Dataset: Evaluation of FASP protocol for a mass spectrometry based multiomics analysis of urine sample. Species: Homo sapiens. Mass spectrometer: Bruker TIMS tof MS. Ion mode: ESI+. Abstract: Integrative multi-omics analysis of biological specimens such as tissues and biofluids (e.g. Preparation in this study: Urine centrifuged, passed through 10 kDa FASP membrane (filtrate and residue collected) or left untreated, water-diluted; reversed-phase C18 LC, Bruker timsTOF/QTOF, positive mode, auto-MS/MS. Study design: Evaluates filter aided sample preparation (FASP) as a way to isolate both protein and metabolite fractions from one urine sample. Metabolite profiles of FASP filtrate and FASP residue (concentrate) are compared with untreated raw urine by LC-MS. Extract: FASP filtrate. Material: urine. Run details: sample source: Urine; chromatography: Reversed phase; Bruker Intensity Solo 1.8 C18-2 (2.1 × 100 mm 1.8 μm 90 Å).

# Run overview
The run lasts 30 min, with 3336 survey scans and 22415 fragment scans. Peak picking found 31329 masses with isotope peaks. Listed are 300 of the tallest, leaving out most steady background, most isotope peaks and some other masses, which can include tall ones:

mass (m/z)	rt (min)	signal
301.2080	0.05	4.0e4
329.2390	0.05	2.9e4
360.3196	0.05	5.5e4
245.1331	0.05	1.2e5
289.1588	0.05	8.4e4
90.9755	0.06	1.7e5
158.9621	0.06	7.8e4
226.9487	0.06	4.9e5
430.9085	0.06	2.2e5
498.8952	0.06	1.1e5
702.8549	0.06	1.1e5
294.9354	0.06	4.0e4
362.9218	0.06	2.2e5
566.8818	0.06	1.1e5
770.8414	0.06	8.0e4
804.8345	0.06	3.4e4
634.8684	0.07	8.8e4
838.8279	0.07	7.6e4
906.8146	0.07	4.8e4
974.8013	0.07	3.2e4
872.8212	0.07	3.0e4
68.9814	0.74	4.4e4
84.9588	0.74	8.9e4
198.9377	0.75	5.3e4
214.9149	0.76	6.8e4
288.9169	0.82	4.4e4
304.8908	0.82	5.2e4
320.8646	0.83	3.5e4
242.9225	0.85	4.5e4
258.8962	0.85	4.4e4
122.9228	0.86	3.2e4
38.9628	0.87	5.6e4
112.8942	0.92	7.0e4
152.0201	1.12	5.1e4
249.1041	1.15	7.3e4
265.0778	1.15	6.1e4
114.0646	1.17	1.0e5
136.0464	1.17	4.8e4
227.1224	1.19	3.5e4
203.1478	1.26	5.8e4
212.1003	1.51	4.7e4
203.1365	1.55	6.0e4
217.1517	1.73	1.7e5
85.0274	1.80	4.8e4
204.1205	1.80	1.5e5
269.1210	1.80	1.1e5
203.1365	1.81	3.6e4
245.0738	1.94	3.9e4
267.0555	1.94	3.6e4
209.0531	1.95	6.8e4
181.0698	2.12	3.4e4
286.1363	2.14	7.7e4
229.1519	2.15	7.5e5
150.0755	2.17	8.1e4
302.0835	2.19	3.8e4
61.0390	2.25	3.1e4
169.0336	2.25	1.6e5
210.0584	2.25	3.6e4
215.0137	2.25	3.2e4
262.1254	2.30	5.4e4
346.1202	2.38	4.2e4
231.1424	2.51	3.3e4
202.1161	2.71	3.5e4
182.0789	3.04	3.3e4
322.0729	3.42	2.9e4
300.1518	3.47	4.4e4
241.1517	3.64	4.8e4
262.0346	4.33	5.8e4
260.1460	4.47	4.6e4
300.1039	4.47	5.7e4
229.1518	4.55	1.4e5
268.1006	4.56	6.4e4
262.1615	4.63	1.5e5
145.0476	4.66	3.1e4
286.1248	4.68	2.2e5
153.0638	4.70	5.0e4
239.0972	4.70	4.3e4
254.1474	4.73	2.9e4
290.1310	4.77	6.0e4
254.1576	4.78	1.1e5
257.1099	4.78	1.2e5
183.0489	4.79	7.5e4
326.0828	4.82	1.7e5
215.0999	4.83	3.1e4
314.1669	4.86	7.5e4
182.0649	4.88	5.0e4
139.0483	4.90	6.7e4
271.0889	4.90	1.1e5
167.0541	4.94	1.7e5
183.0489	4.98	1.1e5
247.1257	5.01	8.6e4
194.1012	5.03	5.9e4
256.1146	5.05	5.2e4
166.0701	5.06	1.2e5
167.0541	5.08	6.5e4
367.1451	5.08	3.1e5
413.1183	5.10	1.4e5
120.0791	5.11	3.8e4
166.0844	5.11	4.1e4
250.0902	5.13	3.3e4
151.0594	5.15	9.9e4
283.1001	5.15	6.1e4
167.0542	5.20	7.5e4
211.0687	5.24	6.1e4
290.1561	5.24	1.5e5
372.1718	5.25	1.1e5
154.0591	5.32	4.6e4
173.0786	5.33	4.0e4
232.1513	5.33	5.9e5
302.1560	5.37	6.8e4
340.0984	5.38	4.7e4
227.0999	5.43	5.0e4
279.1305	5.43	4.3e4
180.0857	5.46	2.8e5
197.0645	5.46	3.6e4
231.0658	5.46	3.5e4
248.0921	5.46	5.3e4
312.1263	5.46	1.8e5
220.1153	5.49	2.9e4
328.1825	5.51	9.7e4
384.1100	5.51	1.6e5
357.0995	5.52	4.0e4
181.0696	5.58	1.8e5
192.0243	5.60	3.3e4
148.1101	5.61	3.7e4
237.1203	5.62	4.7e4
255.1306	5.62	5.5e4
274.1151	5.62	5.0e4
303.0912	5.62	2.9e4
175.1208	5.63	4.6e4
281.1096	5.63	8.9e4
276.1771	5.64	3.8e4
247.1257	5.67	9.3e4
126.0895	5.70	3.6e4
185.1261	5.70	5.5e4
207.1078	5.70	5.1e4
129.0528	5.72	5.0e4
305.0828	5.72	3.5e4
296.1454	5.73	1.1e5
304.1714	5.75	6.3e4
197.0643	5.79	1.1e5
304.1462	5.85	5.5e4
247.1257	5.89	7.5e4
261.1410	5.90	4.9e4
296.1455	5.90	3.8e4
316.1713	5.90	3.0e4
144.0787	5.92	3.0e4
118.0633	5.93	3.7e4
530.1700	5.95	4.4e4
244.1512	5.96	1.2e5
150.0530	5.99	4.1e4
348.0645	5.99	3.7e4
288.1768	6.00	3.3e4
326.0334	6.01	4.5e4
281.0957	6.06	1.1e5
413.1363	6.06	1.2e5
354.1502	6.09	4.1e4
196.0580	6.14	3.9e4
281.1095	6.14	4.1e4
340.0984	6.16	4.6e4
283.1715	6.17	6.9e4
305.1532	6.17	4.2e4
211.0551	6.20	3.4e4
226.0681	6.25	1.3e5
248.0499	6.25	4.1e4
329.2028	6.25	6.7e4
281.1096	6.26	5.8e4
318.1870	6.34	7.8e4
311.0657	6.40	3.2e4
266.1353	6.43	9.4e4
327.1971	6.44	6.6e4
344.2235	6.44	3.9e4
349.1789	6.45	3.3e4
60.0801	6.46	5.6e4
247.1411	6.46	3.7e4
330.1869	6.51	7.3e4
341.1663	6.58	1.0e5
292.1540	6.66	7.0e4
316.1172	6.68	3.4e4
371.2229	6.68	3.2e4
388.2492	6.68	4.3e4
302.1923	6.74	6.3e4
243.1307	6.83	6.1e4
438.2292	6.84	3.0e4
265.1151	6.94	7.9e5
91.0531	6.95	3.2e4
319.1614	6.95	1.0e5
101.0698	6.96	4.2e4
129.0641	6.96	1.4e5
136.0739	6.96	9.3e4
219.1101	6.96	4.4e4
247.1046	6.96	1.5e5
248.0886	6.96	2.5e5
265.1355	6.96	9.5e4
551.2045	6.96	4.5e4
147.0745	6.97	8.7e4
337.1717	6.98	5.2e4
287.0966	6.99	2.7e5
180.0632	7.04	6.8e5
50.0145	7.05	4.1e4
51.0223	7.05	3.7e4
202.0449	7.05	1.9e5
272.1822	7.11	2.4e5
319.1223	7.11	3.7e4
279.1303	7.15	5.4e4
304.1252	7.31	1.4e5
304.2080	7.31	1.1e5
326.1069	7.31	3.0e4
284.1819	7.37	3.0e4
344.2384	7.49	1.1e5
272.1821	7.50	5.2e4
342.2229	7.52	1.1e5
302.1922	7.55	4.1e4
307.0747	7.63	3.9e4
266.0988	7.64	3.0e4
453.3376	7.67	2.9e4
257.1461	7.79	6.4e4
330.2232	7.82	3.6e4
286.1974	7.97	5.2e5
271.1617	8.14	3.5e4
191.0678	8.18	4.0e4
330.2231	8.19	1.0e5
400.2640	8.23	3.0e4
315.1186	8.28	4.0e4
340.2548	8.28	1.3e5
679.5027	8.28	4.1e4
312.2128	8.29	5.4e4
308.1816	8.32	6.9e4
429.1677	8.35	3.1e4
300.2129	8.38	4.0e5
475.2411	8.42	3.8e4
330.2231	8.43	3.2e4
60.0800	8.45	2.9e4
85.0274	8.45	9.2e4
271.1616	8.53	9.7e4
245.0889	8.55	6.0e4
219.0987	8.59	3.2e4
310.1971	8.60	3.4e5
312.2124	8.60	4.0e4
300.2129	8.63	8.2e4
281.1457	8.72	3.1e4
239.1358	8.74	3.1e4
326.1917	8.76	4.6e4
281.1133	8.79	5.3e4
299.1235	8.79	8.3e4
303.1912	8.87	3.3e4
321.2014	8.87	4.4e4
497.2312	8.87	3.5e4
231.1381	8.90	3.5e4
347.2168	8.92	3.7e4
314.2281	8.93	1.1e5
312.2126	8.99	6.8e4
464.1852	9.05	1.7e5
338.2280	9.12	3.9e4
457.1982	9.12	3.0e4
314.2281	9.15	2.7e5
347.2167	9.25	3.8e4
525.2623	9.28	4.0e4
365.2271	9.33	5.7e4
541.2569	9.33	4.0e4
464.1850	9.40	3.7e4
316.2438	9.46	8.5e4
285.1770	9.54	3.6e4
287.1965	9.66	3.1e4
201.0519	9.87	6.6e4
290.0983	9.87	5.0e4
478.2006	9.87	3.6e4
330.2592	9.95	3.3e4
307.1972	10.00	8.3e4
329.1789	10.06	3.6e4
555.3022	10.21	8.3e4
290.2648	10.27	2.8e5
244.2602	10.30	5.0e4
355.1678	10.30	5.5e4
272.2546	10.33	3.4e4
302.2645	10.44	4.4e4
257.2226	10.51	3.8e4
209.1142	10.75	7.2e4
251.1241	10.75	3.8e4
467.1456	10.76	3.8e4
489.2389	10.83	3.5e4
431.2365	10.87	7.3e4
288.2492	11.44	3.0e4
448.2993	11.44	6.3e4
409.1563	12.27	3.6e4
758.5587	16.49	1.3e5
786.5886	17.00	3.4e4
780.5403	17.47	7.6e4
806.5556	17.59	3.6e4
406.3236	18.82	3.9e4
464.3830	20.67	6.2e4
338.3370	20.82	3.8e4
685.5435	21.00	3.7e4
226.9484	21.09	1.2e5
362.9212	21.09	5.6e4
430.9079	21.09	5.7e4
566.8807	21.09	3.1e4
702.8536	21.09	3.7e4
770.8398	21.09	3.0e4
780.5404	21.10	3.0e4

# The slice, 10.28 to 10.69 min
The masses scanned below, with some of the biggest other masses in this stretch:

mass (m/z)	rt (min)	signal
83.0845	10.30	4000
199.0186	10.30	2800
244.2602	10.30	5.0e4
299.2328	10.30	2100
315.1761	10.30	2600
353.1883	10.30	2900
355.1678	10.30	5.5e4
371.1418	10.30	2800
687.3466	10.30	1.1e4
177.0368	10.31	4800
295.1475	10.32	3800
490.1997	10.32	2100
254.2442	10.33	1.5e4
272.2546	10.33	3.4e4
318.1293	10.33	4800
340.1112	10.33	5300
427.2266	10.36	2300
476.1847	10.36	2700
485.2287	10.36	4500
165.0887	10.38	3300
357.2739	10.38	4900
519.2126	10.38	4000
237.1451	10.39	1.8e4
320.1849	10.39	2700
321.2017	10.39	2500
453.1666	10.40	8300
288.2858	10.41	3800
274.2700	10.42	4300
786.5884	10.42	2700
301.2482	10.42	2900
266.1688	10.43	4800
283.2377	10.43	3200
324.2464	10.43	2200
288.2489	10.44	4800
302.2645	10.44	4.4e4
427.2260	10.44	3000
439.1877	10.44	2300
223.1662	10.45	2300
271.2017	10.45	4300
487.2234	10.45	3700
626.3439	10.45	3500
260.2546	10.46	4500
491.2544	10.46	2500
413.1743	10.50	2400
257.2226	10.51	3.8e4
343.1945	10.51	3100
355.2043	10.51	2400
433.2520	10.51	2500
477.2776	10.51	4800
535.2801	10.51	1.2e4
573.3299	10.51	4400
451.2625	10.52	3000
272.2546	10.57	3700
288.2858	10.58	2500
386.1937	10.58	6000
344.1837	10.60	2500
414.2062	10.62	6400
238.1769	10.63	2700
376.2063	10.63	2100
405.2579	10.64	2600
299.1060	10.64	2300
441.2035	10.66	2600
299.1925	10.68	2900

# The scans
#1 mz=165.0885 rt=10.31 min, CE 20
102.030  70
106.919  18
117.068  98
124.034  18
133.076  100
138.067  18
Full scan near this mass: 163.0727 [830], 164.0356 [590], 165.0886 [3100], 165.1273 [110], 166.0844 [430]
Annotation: Ion formula probably C10H13O2+. This scan alone may not settle the call. Much of the strong signal is not assigned to this ion.

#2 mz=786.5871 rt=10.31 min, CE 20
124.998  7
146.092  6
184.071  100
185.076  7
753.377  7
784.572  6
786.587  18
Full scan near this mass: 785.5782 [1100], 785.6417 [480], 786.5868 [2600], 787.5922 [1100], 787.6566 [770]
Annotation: Ion formula probably C44H85NO8P+. Class: Glycerophospholipids. This scan alone may not settle the call.
Peak formulas, by exact mass:
- 124.998 C2H6O4P+
- 184.071 C5H15NO4P+

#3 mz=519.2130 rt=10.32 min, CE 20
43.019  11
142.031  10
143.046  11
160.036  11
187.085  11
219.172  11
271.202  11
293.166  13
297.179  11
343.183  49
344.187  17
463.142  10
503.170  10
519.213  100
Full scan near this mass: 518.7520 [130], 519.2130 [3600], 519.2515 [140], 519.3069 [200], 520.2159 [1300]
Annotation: Ion formula probably C25H36NaO10+. This scan alone may not settle the call.

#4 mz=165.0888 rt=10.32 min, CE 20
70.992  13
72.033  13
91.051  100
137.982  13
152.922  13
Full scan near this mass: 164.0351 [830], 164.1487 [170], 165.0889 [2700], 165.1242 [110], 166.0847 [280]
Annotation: Ion formula probably C10H13O2+. This scan alone may not settle the call. Much of the strong signal is not assigned to this ion.

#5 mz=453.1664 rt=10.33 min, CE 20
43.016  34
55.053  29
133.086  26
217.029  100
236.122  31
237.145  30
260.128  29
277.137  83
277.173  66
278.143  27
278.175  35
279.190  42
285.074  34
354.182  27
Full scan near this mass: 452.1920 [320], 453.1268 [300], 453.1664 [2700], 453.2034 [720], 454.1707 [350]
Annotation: Ion formula probably C20H30NaO10+. This scan alone may not settle the call.
Peak formulas, by exact mass:
- 43.016 C2H3O+
- 55.053 C4H7+
- 133.086 C6H13O3+
- 277.137 C14H22NaO4+
- 277.173 C15H26NaO3+

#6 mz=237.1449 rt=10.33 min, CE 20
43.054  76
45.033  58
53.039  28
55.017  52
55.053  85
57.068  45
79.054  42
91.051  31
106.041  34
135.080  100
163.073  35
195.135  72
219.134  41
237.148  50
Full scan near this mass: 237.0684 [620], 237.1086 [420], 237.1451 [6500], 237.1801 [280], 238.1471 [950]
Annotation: Ion C14H21O3+, likely [M+H]+ of C14H20O3; structure open. This scan alone may not settle the call.
Peak formulas, by exact mass:
- 43.054 C3H7+
- 45.033 C2H5O+
- 53.039 C4H5+
- 55.017 C3H3O+
- 55.053 C4H7+
- 57.068 C4H9+
- 79.054 C6H7+
- 135.080 C9H11O+
- 163.073 C10H11O2+ (loss of C4H10O)
- 195.135 C12H19O2+ (loss of C2H2O)
- 237.148 C14H21O3+ (precursor)

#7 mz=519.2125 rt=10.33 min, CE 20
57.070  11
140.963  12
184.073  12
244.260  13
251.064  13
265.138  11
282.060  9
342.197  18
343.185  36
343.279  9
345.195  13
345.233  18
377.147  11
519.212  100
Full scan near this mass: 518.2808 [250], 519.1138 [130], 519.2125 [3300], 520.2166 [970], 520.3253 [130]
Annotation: Losses from the precursor: C6H8O6 to 343.185. By mass alone: 57.070 C4H9+.

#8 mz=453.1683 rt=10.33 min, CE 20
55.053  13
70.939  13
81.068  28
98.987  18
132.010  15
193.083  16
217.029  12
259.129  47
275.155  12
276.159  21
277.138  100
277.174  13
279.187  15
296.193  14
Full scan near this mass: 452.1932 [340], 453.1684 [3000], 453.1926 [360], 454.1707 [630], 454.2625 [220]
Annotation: Ion formula probably C20H30NaO10+. This scan alone may not settle the call.
Peak formulas, by exact mass:
- 55.053 C4H7+
- 277.138 C14H22NaO4+
- 277.174 C15H26NaO3+

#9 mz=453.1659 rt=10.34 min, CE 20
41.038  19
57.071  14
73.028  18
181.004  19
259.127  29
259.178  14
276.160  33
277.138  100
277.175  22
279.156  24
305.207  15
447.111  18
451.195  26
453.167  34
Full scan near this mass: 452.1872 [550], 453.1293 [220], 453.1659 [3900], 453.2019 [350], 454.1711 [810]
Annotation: Ion formula probably C20H30NaO10+. This scan alone may not settle the call.
Peak formulas, by exact mass:
- 41.038 C3H5+
- 57.071 C4H9+
- 73.028 C3H5O2+
- 259.127 C14H20NaO3+
- 277.138 C14H22NaO4+
- 277.175 C15H26NaO3+
- 453.167 C20H30NaO10+ (precursor)

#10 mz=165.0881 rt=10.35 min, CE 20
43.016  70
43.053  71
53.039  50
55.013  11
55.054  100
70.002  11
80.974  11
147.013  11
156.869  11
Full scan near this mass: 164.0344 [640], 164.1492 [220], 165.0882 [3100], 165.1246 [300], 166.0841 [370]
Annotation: Ion formula probably C10H13O2+. This scan alone may not settle the call.
Peak formulas, by exact mass:
- 43.016 C2H3O+
- 43.053 C3H7+
- 53.039 C4H5+
- 55.054 C4H7+
Possible structures for C10H12O2 [M+H]+ (probability):
- 10-hydroxytricyclo[4.2.1.12,5]dec-7-en-9-one, O=C1C2C=CC1C1CCC2C1O, p=11%
- 10-hydroxytricyclo[4.2.1.12,5]dec-3-en-9-one, O=C1C2CCC1C1C=CC2C1O, p=3%
- something else, p=86%

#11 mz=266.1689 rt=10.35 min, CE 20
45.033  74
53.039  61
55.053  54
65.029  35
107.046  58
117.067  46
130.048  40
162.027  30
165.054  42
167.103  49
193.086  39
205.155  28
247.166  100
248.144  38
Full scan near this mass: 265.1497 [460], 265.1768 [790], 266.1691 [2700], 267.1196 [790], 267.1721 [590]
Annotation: By mass alone: 55.053 C4H7+, 53.039 C4H5+, 45.033 C2H5O+.

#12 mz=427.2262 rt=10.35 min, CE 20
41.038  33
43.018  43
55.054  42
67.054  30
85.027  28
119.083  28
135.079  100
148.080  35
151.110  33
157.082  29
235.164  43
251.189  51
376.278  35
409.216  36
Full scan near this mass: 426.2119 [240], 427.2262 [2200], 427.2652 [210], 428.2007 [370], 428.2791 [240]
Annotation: Losses from the precursor: H2O to 409.216. By mass alone: 55.054 C4H7+, 43.018 C2H3O+, 41.038 C3H5+.

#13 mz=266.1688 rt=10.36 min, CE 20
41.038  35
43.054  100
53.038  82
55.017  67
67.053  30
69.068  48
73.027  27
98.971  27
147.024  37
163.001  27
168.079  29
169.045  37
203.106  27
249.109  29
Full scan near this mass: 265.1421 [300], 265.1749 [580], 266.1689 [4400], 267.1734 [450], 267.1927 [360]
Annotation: Candidate ion formulas, none certain: C10H24N3O5+, score 0.15. By mass alone: 73.027 C3H5O2+, 69.068 C5H9+, 55.017 C3H3O+, 43.054 C3H7+, 41.038 C3H5+.

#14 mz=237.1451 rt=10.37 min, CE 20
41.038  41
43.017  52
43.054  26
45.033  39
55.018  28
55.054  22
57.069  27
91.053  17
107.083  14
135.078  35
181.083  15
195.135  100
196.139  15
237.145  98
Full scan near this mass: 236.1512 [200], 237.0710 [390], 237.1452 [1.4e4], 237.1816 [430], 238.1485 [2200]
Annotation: Ion C14H21O3+, likely [M+H]+ of C14H20O3; structure open.
Peak formulas, by exact mass:
- 41.038 C3H5+
- 43.017 C2H3O+
- 43.054 C3H7+
- 45.033 C2H5O+
- 55.018 C3H3O+
- 55.054 C4H7+
- 57.069 C4H9+
- 91.053 C7H7+
- 107.083 C8H11+
- 135.078 C9H11O+
- 181.083 C10H13O3+ (loss of C4H8)
- 195.135 C12H19O2+ (loss of C2H2O)
- 237.145 C14H21O3+ (precursor)

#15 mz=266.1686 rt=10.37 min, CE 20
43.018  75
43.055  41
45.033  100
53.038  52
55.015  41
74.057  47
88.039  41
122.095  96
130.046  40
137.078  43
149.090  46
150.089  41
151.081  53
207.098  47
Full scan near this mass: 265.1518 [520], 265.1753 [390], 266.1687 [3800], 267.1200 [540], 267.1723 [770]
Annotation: Candidate ion formulas, none certain: C10H24N3O5+, score 0.17. By mass alone: 149.090 C5H13N2O3+, 88.039 C3H6NO2+, 45.033 C2H5O+, 43.055 C3H7+, 43.018 C2H3O+.

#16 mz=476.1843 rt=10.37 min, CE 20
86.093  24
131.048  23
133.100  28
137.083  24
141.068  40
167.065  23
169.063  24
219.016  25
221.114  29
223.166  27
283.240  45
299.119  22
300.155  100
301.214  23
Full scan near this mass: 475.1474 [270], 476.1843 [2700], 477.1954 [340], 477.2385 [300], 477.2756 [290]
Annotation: Ion formula probably C24H30NO9+. This scan alone may not settle the call.
Peak formulas, by exact mass:
- 131.048 C9H7O+
- 133.100 C10H13+
- 141.068 C11H9+
- 169.063 C12H9O+
- 221.114 C13H17O3+
- 223.166 C14H23O2+

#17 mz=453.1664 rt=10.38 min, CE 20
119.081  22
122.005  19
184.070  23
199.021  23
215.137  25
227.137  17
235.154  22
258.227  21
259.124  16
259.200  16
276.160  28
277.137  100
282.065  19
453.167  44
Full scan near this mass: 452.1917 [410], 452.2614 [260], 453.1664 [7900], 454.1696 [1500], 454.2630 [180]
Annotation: Ion formula probably C20H30NaO10+. This scan alone may not settle the call.
Peak formulas, by exact mass:
- 215.137 C13H20NaO+
- 227.137 C14H20NaO+
- 235.154 C11H23O5+
- 259.200 C16H28NaO+
- 277.137 C14H22NaO4+
- 453.167 C20H30NaO10+ (precursor)

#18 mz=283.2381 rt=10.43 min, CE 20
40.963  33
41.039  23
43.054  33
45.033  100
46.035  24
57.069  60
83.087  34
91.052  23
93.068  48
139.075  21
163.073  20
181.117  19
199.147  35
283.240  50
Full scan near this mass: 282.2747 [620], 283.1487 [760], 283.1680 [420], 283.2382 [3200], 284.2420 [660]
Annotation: Candidate ion formulas, none certain: C16H31N2O2+, score 0.17. By mass alone: 83.087 C6H11+, 57.069 C4H9+, 45.033 C2H5O+, 43.054 C3H7+, 41.039 C3H5+.

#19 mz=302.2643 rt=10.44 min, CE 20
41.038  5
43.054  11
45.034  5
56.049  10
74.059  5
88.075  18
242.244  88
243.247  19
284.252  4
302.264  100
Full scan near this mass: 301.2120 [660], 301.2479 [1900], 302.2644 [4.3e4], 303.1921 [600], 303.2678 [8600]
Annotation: [M+H]+ of C17H35NO3; a weak lead is 3-[dodecyl(2-hydroxyethyl)amino]propanoic acid, CCCCCCCCCCCCN(CCO)CCC(=O)O or something close to it.
Peak formulas, by exact mass:
- 41.038 C3H5+
- 43.054 C3H7+
- 45.034 C2H5O+
- 56.049 C3H6N+
- 74.059 C3H8NO+
- 88.075 C4H10NO+
- 242.244 C15H32NO+ (loss of C2H4O2)
- 302.264 C17H36NO3+ (precursor)

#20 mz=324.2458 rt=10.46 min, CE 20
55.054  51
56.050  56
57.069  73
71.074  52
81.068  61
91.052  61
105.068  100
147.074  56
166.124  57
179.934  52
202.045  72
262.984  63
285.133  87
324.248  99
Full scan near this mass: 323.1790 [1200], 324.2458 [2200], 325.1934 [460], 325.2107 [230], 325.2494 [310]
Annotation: Elutes with scan 19, and the two masses fit one molecule, C17H35NO3, as [M+H]+ there and [M+Na]+ here. So this ion is probably C17H35NNaO3+.

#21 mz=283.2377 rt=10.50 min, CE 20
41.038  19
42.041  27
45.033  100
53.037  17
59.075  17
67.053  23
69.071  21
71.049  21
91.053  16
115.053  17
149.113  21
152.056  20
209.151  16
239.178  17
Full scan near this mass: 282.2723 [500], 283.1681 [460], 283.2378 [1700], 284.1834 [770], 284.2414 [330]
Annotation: Candidate ion formulas, none certain: C16H31N2O2+, score 0.20. By mass alone: 69.071 C5H9+, 45.033 C2H5O+, 41.038 C3H5+. The spectrum may be mixed.

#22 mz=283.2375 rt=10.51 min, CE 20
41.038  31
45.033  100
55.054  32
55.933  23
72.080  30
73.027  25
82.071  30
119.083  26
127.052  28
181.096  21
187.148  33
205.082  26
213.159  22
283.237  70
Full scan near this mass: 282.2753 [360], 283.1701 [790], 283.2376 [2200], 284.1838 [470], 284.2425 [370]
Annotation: Candidate ion formulas, none certain: C16H31N2O2+, score 0.24. By mass alone: 73.027 C3H5O2+, 72.080 C4H10N+, 55.054 C4H7+, 45.033 C2H5O+, 41.038 C3H5+. The spectrum may be mixed.

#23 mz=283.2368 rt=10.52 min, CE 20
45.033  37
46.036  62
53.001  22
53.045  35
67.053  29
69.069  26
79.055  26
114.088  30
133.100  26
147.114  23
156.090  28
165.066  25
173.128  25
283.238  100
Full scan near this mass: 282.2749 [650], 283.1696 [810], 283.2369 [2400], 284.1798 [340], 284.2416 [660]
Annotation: By mass alone: 79.055 C6H7+, 69.069 C5H9+, 45.033 C2H5O+.

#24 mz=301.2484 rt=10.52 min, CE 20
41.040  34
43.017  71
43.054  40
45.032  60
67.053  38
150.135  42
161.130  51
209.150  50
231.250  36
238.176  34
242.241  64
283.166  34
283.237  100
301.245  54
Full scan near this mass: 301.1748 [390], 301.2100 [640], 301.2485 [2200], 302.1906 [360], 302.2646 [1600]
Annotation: Losses from the precursor: H2O to 283.237. By mass alone: 45.032 C2H5O+, 43.054 C3H7+, 43.017 C2H3O+, 41.040 C3H5+.

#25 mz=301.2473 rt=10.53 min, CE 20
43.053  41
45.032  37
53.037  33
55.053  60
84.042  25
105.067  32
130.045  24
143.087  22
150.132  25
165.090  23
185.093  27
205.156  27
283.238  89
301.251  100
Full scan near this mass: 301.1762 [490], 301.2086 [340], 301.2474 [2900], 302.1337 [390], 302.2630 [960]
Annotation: Ion formula probably C21H33O+. This scan alone may not settle the call. Much of the strong signal is not assigned to this ion.

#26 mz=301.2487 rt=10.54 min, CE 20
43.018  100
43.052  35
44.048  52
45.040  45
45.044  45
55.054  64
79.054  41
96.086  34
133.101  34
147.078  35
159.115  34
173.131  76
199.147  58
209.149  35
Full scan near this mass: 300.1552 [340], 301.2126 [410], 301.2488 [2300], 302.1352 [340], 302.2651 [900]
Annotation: Ion formula C21H33O+; adduct and structure open. This scan alone may not settle the call.
Peak formulas, by exact mass:
- 43.018 C2H3O+
- 55.054 C4H7+
- 79.054 C6H7+
- 133.101 C10H13+
- 147.078 C10H11O+
- 159.115 C12H15+
- 173.131 C13H17+
- 199.147 C15H19+
Possible structures (probability):
- Allylestrenol, C=CCC1(O)CCC2C3CCC4=CCCCC4C3CCC21C as [M+H]+, p=7%
- C=C1CC2C3CCC4=CCCCC4C3CCC2(C)C1(O)CC as [M+H]+, p=4%
- 3alpha-hydroxy-5alpha-pregnan-20-one, CC(=O)C1CCC2C3CCC4CC(O)CCC4(C)C3CCC12C as [M+H-H2O]+, p=4%
- something else, p=85%

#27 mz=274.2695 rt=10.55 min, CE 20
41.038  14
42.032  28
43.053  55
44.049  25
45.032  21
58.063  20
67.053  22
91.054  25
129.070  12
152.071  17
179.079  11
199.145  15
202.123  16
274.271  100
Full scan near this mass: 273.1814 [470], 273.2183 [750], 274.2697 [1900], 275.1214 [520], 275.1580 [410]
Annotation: Ion formula C16H36NO2+; adduct and structure open. This scan alone may not settle the call.

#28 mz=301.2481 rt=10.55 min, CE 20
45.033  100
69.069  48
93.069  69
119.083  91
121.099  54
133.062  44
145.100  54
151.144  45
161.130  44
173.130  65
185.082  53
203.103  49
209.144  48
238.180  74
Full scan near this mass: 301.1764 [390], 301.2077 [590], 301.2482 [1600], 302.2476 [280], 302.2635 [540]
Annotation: Ion formula probably C21H33O+. This scan alone may not settle the call. The spectrum may be mixed.
Peak formulas, by exact mass:
- 45.033 C2H5O+
- 69.069 C5H9+
- 93.069 C7H9+
- 119.083 C9H11+
- 121.099 C9H13+
- 133.062 C9H9O+
- 145.100 C11H13+
- 161.130 C12H17+
- 173.130 C13H17+
Possible structures (probability):
- Allylestrenol, C=CCC1(O)CCC2C3CCC4=CCCCC4C3CCC21C as [M+H]+, p=22%
- 5alpha-Pregn-2-en-20-one, CC(=O)C1CCC2C3CCC4CC=CCC4(C)C3CCC12C as [M+H]+, p=9%
- 3alpha-hydroxy-5alpha-pregnan-20-one, CC(=O)C1CCC2C3CCC4CC(O)CCC4(C)C3CCC12C as [M+H-H2O]+, p=5%
- something else, p=64%

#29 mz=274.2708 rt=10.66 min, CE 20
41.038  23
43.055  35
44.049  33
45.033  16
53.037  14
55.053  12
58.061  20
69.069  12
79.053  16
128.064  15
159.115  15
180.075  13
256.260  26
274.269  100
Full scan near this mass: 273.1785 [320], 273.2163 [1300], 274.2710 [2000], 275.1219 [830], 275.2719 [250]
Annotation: Candidate ion formulas, none certain: C16H36NO2+, score 0.82. The first would be C16H35NO2 as [M+H]+. If C16H36NO2+: peaks explained: 256.260 C16H34NO+, 79.053 C6H7+, 69.069 C5H9+, 55.053 C4H7+, 53.037 C4H5+, 45.033 C2H5O+, 44.049 C2H6N+, 43.055 C3H7+, 41.038 C3H5+. Losses from the precursor: H2O to 256.260.

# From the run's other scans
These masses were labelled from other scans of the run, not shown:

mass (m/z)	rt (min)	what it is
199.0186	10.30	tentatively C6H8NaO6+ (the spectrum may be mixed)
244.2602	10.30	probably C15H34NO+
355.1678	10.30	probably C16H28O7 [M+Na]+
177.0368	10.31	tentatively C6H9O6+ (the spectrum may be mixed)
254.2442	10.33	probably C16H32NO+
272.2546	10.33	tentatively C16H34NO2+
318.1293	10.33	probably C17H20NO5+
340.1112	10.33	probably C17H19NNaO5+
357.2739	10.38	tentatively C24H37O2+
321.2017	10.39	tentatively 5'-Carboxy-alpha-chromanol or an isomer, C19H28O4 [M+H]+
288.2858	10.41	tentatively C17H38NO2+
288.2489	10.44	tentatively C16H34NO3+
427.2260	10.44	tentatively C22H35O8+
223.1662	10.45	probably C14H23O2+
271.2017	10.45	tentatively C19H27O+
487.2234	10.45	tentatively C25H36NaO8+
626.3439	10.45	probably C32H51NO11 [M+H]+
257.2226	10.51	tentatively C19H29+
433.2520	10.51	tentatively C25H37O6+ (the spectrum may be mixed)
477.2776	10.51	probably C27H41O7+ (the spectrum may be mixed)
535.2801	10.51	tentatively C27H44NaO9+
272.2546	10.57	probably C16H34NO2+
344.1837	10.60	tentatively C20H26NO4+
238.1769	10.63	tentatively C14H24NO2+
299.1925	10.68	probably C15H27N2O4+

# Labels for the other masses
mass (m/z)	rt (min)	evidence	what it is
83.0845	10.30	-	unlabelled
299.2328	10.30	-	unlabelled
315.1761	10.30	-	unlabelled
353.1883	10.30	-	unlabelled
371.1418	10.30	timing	probably [M+K]+ of the molecule that gives 355.1678 (C16H28O7)
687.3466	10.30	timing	probably [2M+Na]+ of the molecule that gives 355.1678 (C16H28O7)
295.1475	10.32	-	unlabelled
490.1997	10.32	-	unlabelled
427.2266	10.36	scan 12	unlabelled
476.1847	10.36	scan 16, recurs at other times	tentatively C24H30NO9+ (perhaps background, or a peak's tail)
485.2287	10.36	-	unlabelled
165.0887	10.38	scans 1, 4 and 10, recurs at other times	tentatively C10H13O2+ (the spectrum may be mixed) (perhaps background, or a peak's tail)
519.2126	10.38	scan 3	tentatively C25H36NaO10+
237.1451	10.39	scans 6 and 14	probably C14H20O3 [M+H]+
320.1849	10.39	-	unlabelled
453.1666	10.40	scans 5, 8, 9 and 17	tentatively C20H30NaO10+
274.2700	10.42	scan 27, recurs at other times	probably C16H36NO2+ (perhaps background, or a peak's tail)
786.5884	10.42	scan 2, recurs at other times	tentatively C44H85NO8P+ (perhaps background, or a peak's tail)
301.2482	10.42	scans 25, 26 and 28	tentatively C21H33O+ (the spectrum may be mixed)
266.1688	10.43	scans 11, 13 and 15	unlabelled
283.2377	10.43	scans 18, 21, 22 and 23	unlabelled
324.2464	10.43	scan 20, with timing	probably [M+Na]+ of the molecule that gives 302.2645 (C17H35NO3), usually a lab contaminant
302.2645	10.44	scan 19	tentatively 3-[dodecyl(2-hydroxyethyl)amino]propanoic acid or an isomer, C17H35NO3 [M+H]+, usually a lab contaminant
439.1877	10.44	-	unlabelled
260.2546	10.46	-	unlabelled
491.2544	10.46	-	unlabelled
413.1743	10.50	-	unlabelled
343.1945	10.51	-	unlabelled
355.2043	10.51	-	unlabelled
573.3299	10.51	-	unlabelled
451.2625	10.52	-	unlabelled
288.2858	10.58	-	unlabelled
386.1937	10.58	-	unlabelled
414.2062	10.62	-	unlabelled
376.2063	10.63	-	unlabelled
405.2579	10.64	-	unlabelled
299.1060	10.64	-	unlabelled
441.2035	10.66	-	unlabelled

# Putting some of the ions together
- At 10.30 min, 3 masses probably come from one molecule, C16H28O7: 355.1678 [M+Na]+, 371.1418 [M+K]+ and 687.3466 [2M+Na]+.
- At 10.44 min, 2 masses probably come from one molecule, tentatively 3-[dodecyl(2-hydroxyethyl)amino]propanoic acid or an isomer (C17H35NO3), usually a lab contaminant: 302.2645 [M+H]+ and 324.2464 [M+Na]+.